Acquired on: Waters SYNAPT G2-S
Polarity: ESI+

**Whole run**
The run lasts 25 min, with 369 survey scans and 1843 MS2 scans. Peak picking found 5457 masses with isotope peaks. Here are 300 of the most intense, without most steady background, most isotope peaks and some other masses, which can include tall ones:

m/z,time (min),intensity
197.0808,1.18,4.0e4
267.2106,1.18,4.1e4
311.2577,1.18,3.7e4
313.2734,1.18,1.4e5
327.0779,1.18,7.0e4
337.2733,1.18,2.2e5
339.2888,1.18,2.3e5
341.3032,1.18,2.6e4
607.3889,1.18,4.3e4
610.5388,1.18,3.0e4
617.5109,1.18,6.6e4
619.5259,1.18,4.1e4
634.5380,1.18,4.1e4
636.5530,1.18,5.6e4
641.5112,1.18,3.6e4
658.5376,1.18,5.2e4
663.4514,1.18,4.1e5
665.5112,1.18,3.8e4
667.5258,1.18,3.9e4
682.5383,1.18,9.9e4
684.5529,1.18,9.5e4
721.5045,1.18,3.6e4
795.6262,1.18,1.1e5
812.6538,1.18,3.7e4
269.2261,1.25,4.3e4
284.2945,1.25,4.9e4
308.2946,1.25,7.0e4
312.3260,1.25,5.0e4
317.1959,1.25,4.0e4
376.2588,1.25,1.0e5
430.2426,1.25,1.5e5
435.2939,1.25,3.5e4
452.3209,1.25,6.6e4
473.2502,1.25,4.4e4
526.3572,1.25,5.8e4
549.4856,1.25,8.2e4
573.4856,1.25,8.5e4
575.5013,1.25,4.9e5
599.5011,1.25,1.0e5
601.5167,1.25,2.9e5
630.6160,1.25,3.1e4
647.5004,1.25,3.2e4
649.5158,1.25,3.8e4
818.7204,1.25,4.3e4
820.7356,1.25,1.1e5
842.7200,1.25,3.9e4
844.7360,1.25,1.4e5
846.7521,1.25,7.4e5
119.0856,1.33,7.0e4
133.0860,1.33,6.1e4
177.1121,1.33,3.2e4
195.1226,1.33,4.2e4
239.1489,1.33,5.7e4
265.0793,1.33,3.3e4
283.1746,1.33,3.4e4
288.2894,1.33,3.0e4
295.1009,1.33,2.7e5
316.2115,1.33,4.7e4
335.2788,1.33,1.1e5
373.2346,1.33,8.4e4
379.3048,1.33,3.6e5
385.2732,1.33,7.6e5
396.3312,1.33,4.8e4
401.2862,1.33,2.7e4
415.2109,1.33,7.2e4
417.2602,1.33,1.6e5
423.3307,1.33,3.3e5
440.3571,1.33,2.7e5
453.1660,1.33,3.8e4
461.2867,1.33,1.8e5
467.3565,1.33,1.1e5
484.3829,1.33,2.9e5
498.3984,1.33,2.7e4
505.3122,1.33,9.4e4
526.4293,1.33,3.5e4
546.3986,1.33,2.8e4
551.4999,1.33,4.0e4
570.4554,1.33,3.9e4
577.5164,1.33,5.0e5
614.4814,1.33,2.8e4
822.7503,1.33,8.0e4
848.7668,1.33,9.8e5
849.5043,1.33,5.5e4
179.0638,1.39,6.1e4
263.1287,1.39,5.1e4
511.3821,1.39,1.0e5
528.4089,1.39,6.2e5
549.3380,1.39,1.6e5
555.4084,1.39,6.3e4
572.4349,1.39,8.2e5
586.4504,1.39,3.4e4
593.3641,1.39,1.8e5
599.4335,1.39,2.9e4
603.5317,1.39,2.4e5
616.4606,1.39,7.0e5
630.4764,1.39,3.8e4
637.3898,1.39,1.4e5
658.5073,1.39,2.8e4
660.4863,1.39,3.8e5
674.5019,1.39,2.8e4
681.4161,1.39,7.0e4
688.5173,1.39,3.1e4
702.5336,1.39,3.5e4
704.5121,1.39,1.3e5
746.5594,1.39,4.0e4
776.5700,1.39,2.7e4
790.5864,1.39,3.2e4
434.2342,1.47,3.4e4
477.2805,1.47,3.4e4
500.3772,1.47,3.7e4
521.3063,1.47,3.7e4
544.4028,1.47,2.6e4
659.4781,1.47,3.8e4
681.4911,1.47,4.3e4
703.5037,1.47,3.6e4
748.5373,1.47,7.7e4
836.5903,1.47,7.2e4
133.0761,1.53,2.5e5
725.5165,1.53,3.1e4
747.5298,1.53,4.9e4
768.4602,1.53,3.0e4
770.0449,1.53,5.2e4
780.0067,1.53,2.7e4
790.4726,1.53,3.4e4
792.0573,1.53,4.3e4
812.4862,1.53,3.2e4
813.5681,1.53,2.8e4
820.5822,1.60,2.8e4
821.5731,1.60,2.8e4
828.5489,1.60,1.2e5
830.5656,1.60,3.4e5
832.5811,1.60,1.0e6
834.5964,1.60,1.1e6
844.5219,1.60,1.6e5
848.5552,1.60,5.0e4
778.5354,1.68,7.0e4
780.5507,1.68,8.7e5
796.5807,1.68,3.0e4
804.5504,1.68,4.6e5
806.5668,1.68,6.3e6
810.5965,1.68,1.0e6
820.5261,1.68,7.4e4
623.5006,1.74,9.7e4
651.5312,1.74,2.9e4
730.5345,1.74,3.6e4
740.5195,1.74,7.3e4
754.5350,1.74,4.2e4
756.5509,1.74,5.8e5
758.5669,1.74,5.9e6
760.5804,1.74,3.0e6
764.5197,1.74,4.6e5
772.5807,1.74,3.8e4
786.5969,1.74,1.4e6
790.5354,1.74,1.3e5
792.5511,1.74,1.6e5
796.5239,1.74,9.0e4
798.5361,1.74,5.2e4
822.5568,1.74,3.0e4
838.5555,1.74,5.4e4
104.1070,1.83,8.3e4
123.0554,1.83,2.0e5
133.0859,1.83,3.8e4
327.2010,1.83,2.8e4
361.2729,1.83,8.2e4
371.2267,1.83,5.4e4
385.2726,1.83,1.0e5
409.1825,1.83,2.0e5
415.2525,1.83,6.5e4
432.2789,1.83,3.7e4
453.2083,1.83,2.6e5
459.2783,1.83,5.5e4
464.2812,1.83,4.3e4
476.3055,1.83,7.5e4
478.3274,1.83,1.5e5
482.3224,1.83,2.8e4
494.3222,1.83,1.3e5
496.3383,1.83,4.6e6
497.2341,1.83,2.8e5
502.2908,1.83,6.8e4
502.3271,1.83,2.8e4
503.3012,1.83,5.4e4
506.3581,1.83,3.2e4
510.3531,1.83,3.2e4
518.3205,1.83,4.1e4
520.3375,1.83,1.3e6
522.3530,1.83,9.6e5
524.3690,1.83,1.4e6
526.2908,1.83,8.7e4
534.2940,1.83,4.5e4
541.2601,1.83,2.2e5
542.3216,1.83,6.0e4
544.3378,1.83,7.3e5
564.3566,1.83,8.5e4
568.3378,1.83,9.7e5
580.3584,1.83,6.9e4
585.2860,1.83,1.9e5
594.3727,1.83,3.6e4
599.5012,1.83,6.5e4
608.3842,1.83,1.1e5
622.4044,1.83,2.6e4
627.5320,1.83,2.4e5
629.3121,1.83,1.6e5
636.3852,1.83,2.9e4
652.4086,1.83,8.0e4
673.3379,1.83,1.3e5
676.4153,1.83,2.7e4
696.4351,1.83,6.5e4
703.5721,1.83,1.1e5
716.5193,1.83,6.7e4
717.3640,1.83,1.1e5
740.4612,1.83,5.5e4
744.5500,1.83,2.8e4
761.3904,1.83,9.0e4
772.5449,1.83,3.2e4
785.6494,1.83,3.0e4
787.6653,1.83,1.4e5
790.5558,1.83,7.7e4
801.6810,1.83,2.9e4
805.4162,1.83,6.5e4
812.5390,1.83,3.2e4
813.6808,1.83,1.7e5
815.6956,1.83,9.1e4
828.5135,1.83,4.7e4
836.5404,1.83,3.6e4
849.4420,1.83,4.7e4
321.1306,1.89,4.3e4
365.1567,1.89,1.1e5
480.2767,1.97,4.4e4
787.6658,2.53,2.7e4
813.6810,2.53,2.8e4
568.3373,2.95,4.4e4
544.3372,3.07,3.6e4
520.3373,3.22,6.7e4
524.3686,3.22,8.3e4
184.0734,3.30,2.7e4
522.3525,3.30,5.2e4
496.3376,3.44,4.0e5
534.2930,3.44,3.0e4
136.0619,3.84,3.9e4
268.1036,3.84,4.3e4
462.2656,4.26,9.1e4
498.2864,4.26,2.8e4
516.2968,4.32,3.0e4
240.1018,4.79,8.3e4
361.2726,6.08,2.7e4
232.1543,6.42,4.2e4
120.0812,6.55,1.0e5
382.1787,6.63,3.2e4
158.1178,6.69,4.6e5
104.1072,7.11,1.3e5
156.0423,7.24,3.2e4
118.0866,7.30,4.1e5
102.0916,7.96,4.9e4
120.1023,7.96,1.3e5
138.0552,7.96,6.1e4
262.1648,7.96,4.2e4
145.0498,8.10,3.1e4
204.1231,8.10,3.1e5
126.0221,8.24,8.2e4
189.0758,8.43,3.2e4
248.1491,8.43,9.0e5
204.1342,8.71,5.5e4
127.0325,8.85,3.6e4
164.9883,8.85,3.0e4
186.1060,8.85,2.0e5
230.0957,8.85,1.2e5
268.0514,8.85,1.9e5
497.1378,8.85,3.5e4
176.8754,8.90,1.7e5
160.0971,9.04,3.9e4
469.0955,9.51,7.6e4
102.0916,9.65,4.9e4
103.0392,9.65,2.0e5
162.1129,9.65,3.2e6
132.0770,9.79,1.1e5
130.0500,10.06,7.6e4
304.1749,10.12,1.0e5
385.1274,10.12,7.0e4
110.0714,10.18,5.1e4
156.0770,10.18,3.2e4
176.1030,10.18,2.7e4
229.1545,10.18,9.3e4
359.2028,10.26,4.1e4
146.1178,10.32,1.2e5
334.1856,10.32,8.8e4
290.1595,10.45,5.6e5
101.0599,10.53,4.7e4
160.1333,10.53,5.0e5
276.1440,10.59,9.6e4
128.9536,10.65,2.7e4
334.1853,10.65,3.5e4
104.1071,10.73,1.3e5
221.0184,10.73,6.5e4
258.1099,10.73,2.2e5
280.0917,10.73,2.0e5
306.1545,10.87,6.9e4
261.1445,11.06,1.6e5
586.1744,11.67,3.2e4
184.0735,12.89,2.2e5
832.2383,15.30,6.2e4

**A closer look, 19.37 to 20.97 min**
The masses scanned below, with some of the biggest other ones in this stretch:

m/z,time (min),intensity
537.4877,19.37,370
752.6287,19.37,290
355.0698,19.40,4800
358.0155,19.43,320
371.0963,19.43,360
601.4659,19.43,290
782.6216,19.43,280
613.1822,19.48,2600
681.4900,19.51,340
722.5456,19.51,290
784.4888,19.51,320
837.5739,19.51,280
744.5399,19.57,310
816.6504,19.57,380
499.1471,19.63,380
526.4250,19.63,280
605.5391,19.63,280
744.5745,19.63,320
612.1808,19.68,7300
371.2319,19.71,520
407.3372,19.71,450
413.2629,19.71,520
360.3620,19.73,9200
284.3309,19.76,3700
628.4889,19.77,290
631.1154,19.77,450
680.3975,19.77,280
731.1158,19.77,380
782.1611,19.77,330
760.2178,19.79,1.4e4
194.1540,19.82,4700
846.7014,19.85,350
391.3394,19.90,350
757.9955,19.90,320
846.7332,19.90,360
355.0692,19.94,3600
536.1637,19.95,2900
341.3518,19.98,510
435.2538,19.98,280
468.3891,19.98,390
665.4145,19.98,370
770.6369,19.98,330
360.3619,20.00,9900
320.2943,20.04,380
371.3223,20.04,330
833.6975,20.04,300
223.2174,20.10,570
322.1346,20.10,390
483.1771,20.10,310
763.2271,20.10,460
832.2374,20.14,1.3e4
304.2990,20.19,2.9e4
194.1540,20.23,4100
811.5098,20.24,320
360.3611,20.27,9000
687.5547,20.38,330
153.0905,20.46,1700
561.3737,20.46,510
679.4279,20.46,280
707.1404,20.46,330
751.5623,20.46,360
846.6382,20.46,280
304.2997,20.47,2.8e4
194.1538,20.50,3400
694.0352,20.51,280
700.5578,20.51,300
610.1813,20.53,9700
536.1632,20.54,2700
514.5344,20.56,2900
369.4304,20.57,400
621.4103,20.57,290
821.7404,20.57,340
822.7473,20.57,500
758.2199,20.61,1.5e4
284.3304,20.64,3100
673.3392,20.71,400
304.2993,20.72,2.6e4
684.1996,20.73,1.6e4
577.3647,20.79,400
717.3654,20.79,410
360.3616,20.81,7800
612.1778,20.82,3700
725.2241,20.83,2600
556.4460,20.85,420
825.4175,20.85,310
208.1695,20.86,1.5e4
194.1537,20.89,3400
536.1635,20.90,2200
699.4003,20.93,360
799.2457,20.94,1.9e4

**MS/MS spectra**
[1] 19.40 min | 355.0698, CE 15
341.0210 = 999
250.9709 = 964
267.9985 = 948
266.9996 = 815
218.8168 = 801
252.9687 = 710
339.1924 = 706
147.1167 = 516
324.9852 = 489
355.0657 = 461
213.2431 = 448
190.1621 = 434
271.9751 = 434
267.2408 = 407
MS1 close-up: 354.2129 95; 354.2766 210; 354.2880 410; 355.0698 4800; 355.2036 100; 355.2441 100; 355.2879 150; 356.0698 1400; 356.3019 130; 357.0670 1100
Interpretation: Low-mass fragments fit 147.1167 C11H15+.

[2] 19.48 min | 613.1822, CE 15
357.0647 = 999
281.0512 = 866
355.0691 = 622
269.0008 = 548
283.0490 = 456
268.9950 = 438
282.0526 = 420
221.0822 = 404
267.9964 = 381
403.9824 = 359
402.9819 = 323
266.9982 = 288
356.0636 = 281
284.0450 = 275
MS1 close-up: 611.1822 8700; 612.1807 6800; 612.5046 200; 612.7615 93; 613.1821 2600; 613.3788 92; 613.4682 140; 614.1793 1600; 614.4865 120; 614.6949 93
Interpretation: No confident match or formula.

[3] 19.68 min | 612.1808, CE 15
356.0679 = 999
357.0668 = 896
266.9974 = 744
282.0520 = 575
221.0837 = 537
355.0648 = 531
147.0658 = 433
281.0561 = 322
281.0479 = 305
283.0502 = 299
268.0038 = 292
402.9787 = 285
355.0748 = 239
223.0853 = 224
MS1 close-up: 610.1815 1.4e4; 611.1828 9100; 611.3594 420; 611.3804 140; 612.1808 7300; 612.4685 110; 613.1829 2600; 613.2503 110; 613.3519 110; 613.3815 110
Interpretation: Reads as siloxane background ion. A better scan would help confirm this.

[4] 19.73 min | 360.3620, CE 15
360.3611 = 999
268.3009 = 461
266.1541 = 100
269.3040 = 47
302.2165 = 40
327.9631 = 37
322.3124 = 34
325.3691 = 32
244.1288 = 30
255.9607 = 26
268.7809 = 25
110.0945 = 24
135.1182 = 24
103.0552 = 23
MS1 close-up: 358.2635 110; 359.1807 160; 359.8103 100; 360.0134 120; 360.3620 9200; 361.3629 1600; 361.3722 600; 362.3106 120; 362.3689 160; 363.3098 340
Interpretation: [M]+ of C25H46N; a weak lead is Cetalkonium, CCCCCCCCCCCCCCCC[N+](C)(C)Cc1ccccc1 or something close to it. Likely class: Benzene and substituted derivatives. A better scan would help confirm this.
Peaks:
360.3611 = C25H46N+ precursor
268.3009 = C18H38N+ loss of C7H8
103.0552 = C8H7+

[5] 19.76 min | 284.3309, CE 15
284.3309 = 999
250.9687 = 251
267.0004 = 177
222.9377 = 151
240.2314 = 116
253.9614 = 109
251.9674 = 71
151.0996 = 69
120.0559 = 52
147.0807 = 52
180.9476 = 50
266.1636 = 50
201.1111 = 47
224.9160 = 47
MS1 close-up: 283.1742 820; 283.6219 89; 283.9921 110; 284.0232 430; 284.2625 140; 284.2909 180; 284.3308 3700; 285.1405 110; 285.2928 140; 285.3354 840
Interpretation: Best ion formula, uncertain: C19H42N+. A better scan would help confirm this.

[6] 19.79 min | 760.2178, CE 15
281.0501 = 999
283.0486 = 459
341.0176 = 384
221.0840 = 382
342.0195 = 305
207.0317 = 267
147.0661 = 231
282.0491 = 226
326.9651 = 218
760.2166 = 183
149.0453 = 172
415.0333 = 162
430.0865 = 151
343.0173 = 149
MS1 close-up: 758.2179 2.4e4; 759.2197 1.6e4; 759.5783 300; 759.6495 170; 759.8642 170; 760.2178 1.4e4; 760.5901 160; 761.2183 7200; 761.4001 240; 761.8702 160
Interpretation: Reads as siloxane background ion.

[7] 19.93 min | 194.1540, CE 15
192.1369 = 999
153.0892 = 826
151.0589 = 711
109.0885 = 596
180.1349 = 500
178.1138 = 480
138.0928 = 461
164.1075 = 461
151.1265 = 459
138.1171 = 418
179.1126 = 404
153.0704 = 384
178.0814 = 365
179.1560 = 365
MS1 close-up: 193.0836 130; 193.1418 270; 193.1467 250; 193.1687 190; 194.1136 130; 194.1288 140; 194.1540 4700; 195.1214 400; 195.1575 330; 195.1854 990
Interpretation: Best ion formula, uncertain: C12H20NO+. A better scan would help confirm this. Much of the strong signal is not assigned to this ion.

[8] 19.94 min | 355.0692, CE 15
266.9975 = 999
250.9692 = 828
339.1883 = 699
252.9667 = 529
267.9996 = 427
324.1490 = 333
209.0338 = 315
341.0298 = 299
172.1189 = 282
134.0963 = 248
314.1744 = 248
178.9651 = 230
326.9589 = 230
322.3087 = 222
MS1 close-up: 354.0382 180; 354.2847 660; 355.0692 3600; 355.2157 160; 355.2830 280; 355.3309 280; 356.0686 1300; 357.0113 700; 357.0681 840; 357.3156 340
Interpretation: Low-mass fragments fit 134.0963 C9H12N+.

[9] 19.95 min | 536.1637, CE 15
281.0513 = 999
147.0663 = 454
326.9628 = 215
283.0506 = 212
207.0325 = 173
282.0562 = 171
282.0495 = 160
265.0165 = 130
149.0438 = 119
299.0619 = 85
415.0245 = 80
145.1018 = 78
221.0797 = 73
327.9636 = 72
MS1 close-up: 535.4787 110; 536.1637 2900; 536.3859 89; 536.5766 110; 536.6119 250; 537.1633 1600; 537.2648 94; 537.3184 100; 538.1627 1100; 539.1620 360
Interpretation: Reads as siloxane background ion.

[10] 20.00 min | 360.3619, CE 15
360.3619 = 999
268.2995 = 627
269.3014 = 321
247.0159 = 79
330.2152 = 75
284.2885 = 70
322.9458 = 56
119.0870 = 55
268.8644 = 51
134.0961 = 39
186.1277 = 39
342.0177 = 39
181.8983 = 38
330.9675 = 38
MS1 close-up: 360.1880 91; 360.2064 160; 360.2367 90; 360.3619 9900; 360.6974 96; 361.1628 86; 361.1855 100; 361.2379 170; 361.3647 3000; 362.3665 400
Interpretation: [M]+ of C25H46N; a weak lead is Cetalkonium, CCCCCCCCCCCCCCCC[N+](C)(C)Cc1ccccc1 or something close to it. A better scan would help confirm this.
Peaks:
360.3619 = C25H46N+ precursor
268.2995 = C18H38N+ loss of C7H8
134.0961 = C9H12N+

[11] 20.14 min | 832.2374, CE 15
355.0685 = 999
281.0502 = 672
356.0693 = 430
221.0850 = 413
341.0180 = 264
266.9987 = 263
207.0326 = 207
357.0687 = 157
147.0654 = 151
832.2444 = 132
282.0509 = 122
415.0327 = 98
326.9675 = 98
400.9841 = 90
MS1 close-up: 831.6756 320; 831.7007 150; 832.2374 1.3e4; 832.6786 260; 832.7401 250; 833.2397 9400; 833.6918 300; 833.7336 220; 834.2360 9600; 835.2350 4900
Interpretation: Low-mass fragments fit 147.0654 C6H11O4+.

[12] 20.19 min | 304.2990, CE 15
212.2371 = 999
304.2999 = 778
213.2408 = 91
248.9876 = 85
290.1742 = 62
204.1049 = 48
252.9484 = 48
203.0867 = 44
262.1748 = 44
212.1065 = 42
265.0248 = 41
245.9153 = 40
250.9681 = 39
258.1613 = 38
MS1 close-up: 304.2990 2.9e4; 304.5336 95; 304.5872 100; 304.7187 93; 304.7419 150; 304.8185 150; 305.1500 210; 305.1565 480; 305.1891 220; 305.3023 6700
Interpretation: [M]+ of C21H38N; a weak lead is Benzododecinium, CCCCCCCCCCCC[N+](C)(C)Cc1ccccc1 or something close to it. Likely class: Benzene and substituted derivatives.
Peaks:
304.2999 = C21H38N+ precursor
212.2371 = C14H30N+ loss of C7H8

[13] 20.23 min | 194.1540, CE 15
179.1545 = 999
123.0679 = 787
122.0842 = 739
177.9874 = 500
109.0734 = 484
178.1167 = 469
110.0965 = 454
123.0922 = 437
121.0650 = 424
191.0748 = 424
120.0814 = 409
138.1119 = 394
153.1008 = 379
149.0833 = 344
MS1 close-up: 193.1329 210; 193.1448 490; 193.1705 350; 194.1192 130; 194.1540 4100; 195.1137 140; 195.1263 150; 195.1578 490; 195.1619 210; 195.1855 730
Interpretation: Best ion formula, uncertain: C12H20NO+. A better scan would help confirm this. Much of the strong signal is not assigned to this ion.

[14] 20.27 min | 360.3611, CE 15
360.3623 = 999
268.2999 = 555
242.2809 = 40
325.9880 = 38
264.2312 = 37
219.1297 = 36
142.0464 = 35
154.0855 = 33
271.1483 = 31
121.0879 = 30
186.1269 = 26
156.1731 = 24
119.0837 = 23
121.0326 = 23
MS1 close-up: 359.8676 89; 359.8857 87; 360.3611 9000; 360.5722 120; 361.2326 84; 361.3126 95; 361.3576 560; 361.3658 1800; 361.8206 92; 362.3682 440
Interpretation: [M]+ of C25H46N; a weak lead is Cetalkonium, CCCCCCCCCCCCCCCC[N+](C)(C)Cc1ccccc1 or something close to it.
Peaks:
360.3623 = C25H46N+ precursor
268.2999 = C18H38N+ loss of C7H8

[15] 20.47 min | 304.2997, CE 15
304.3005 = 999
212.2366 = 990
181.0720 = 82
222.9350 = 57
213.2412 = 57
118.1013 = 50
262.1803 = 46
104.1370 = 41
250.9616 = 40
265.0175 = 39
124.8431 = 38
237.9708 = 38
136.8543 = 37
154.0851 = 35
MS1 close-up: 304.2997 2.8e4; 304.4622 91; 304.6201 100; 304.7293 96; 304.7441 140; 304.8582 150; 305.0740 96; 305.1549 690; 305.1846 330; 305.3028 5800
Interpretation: [M]+ of C21H38N; a weak lead is Benzododecinium, CCCCCCCCCCCC[N+](C)(C)Cc1ccccc1 or something close to it. A better scan would help confirm this.
Possible structures for C21H38N [M]+ (probability):
Benzododecinium, CCCCCCCCCCCC[N+](C)(C)Cc1ccccc1 (32%)
not listed (68%)
Peaks:
304.3005 = C21H38N+ precursor
212.2366 = C14H30N+ loss of C7H8

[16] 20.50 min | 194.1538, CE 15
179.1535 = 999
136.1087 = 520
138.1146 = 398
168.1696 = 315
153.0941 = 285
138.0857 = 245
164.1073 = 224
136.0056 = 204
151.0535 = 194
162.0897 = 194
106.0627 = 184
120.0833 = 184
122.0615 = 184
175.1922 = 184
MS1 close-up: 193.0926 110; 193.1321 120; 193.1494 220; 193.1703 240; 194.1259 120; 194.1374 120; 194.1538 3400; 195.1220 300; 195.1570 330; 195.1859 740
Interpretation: Best ion formula, uncertain: C12H20NO+. A better scan would help confirm this. Much of the strong signal is not assigned to this ion.

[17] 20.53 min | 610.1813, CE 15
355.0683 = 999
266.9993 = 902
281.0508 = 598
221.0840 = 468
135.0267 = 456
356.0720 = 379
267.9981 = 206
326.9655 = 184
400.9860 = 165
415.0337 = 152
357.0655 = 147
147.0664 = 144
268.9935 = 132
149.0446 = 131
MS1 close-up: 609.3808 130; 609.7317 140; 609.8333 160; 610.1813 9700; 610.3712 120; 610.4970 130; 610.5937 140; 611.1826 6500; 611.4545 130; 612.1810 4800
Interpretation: Low-mass fragments fit 149.0446 C5H9O5+, 147.0664 C7H7N4+.

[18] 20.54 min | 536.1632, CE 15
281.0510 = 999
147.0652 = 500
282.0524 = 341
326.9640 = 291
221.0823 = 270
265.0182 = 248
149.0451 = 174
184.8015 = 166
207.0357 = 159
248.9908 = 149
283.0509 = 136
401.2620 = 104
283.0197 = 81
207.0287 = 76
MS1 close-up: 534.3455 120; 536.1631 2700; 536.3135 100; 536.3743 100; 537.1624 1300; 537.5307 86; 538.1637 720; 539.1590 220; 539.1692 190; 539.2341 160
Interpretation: Reads as siloxane background ion. A better scan would help confirm this.

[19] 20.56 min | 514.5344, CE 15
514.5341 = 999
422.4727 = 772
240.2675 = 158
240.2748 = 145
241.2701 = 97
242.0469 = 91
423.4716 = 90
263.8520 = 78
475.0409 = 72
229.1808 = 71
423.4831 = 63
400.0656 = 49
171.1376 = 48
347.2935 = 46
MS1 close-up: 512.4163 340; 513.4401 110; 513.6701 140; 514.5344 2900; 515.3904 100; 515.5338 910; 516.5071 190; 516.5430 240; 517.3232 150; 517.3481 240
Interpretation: Best ion formula, uncertain: C36H68N+. A better scan would help confirm this.
Possible structures for C36H68N [M]+ (probability):
benzyl-methyl-di(tetradecyl)azanium, CCCCCCCCCCCCCC[N+](C)(CCCCCCCCCCCCCC)Cc1ccccc1 (21%)
not listed (79%)
Peaks:
514.5341 = C36H68N+ precursor
422.4727 = C29H60N+ loss of C7H8

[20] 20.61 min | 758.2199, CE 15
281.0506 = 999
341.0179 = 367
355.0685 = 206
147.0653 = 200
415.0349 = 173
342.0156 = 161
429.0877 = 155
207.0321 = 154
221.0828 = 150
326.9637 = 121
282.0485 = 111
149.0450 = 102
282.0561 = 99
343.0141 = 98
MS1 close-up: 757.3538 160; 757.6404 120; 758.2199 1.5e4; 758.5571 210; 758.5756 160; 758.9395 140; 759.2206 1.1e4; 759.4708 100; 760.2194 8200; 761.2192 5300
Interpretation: Low-mass fragments fit 149.0450 C5H9O5+, 147.0653 C6H11O4+.

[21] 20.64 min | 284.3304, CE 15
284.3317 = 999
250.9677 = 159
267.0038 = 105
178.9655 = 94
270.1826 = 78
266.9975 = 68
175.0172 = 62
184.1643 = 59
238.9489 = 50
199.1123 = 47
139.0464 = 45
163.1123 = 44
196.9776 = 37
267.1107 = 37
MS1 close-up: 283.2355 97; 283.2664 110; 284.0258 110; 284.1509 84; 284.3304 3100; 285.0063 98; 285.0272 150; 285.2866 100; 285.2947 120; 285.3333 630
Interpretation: No confident match or formula.

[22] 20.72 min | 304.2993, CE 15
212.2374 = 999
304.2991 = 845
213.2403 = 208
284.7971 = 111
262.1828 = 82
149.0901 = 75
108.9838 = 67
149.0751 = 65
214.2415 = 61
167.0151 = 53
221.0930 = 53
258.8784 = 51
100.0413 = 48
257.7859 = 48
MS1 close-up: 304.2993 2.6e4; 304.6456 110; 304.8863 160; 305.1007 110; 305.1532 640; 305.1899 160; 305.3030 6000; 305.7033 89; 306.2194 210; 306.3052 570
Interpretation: [M]+ of C21H38N; a weak lead is Benzododecinium, CCCCCCCCCCCC[N+](C)(C)Cc1ccccc1 or something close to it.
Possible structures for C21H38N [M]+ (probability):
Benzododecinium, CCCCCCCCCCCC[N+](C)(C)Cc1ccccc1 (35%)
not listed (65%)
Peaks:
304.2991 = C21H38N+ precursor
212.2374 = C14H30N+ loss of C7H8

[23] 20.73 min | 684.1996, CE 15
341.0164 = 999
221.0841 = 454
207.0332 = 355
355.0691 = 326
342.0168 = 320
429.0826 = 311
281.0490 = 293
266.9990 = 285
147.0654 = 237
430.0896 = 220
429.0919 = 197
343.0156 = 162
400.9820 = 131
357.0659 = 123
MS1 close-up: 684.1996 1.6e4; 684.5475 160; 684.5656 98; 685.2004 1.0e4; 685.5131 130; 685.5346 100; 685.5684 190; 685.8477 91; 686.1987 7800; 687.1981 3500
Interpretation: Low-mass fragments fit 147.0654 C6H11O4+.

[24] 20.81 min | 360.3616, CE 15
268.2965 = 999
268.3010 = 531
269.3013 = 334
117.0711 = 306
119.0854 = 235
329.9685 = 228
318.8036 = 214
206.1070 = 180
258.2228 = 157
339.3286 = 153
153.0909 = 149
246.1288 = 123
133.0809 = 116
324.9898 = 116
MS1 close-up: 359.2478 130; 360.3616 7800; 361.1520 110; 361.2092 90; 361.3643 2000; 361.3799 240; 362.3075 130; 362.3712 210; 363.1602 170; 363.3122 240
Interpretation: Best ion formula, uncertain: C25H46N+.

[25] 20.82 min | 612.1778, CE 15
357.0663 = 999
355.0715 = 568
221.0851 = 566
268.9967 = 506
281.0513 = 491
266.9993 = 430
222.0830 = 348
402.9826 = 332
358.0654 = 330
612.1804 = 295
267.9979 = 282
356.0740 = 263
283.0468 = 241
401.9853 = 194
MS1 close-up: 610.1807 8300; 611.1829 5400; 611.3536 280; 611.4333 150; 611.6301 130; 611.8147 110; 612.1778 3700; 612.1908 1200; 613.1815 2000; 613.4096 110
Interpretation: Not annotated.

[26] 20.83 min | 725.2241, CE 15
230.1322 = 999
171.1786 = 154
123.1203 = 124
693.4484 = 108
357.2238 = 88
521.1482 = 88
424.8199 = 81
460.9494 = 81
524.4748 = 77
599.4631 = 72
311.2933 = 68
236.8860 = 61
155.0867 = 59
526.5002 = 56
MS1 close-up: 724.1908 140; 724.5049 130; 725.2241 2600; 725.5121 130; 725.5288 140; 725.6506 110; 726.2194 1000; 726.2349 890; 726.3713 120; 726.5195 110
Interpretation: Best ion formula, uncertain: C33H41O18+. A better scan would help confirm this.

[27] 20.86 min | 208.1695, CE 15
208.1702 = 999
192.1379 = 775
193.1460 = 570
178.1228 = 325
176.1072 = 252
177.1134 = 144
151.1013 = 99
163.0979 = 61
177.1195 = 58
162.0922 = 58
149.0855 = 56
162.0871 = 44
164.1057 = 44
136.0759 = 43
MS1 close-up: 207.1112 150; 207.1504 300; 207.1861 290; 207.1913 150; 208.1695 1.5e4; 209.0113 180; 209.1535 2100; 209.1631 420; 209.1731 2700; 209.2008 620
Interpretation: Low-mass fragments fit 136.0759 C8H10NO+. Tentative formulas, best first: C13H22NO+ 0.35.

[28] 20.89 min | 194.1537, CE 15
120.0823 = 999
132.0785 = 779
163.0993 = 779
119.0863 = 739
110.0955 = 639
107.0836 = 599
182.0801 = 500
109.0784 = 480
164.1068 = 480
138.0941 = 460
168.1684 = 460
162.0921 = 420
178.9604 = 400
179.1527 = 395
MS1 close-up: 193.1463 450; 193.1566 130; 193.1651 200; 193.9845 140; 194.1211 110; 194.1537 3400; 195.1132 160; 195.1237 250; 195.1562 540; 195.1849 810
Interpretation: Best ion formula, uncertain: C12H20NO+. A better scan would help confirm this. Much of the strong signal is not assigned to this ion.

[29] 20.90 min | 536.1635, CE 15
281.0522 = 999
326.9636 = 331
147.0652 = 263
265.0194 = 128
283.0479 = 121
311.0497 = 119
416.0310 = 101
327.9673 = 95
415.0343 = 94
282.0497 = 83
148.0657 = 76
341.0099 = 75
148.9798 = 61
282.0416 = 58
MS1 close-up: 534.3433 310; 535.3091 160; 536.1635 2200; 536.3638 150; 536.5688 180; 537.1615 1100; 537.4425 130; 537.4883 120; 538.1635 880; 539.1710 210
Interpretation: Reads as siloxane background ion.

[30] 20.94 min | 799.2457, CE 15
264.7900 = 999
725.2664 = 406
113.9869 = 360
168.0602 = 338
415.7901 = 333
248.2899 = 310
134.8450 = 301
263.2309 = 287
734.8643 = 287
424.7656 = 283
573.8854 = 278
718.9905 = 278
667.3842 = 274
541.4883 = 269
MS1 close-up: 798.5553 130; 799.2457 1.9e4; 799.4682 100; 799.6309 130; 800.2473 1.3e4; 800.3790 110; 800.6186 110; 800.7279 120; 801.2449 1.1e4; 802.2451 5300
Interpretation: Unknown.

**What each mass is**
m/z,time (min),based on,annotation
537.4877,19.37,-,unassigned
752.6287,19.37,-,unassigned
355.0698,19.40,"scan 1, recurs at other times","unassigned (perhaps background, or a peak's tail)"
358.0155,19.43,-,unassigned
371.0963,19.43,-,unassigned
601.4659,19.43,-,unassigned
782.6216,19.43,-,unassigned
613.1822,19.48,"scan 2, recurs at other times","unassigned (perhaps background, or a peak's tail)"
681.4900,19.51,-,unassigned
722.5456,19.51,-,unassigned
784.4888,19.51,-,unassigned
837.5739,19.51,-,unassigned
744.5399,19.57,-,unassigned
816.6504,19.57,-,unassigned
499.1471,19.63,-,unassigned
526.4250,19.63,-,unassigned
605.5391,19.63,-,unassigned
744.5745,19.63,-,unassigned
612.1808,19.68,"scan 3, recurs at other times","probably a siloxane background ion (perhaps background, or a peak's tail)"
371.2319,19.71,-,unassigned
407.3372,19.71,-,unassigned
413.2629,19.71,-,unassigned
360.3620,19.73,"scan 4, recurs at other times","tentatively Cetalkonium or an isomer, C25H46N [M]+, usually a lab contaminant (perhaps background, or a peak's tail)"
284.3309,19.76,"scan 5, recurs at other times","tentatively C19H42N+ (perhaps background, or a peak's tail)"
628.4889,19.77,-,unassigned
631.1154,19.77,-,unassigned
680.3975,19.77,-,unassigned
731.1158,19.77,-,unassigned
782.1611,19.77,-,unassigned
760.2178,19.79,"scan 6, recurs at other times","probably a siloxane background ion (perhaps background, or a peak's tail)"
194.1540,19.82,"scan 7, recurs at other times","tentatively C12H20NO+ (the spectrum may be mixed) (perhaps background, or a peak's tail)"
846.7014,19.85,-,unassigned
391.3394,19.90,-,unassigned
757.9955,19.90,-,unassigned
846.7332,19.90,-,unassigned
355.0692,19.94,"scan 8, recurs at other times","unassigned (perhaps background, or a peak's tail)"
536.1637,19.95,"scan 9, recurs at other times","probably a siloxane background ion (perhaps background, or a peak's tail)"
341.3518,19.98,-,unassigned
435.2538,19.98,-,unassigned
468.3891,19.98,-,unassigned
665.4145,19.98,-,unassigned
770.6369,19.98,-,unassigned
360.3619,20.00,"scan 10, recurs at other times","tentatively Cetalkonium or an isomer, C25H46N [M]+, usually a lab contaminant (perhaps background, or a peak's tail)"
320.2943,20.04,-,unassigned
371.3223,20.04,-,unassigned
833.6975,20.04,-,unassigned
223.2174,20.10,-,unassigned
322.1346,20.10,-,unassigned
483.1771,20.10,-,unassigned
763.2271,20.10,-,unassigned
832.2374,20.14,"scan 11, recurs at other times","unassigned (perhaps background, or a peak's tail)"
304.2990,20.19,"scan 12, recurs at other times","tentatively Benzododecinium or an isomer, C21H38N [M]+, usually a lab contaminant (perhaps background, or a peak's tail)"
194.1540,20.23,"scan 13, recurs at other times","tentatively C12H20NO+ (the spectrum may be mixed) (perhaps background, or a peak's tail)"
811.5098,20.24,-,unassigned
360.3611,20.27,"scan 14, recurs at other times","tentatively Cetalkonium or an isomer, C25H46N [M]+, usually a lab contaminant (perhaps background, or a peak's tail)"
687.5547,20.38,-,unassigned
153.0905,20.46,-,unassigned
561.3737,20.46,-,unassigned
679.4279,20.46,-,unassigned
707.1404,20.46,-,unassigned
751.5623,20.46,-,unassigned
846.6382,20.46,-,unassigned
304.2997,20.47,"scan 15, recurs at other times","tentatively Benzododecinium or an isomer, C21H38N [M]+, usually a lab contaminant (perhaps background, or a peak's tail)"
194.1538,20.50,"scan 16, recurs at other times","tentatively C12H20NO+ (the spectrum may be mixed) (perhaps background, or a peak's tail)"
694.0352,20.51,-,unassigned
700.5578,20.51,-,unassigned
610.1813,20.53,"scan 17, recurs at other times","unassigned (perhaps background, or a peak's tail)"
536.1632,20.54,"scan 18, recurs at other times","probably a siloxane background ion (perhaps background, or a peak's tail)"
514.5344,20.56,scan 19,tentatively C36H68N+
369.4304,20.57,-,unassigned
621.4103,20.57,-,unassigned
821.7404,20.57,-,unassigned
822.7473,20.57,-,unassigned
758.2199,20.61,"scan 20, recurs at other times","unassigned (perhaps background, or a peak's tail)"
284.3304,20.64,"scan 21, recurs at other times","unassigned (perhaps background, or a peak's tail)"
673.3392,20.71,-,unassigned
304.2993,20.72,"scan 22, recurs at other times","tentatively Benzododecinium or an isomer, C21H38N [M]+, usually a lab contaminant (perhaps background, or a peak's tail)"
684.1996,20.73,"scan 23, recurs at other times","unassigned (perhaps background, or a peak's tail)"
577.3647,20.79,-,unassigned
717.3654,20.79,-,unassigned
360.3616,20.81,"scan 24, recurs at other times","tentatively C25H46N+ (perhaps background, or a peak's tail)"
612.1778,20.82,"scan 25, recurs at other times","unassigned (perhaps background, or a peak's tail)"
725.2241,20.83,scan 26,tentatively C33H41O18+
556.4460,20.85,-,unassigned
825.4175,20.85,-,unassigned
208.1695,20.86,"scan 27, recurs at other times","unassigned (perhaps background, or a peak's tail)"
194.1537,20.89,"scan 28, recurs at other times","tentatively C12H20NO+ (the spectrum may be mixed) (perhaps background, or a peak's tail)"
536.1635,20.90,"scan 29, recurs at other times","probably a siloxane background ion (perhaps background, or a peak's tail)"
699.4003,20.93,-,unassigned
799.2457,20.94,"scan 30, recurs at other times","unassigned (perhaps background, or a peak's tail)"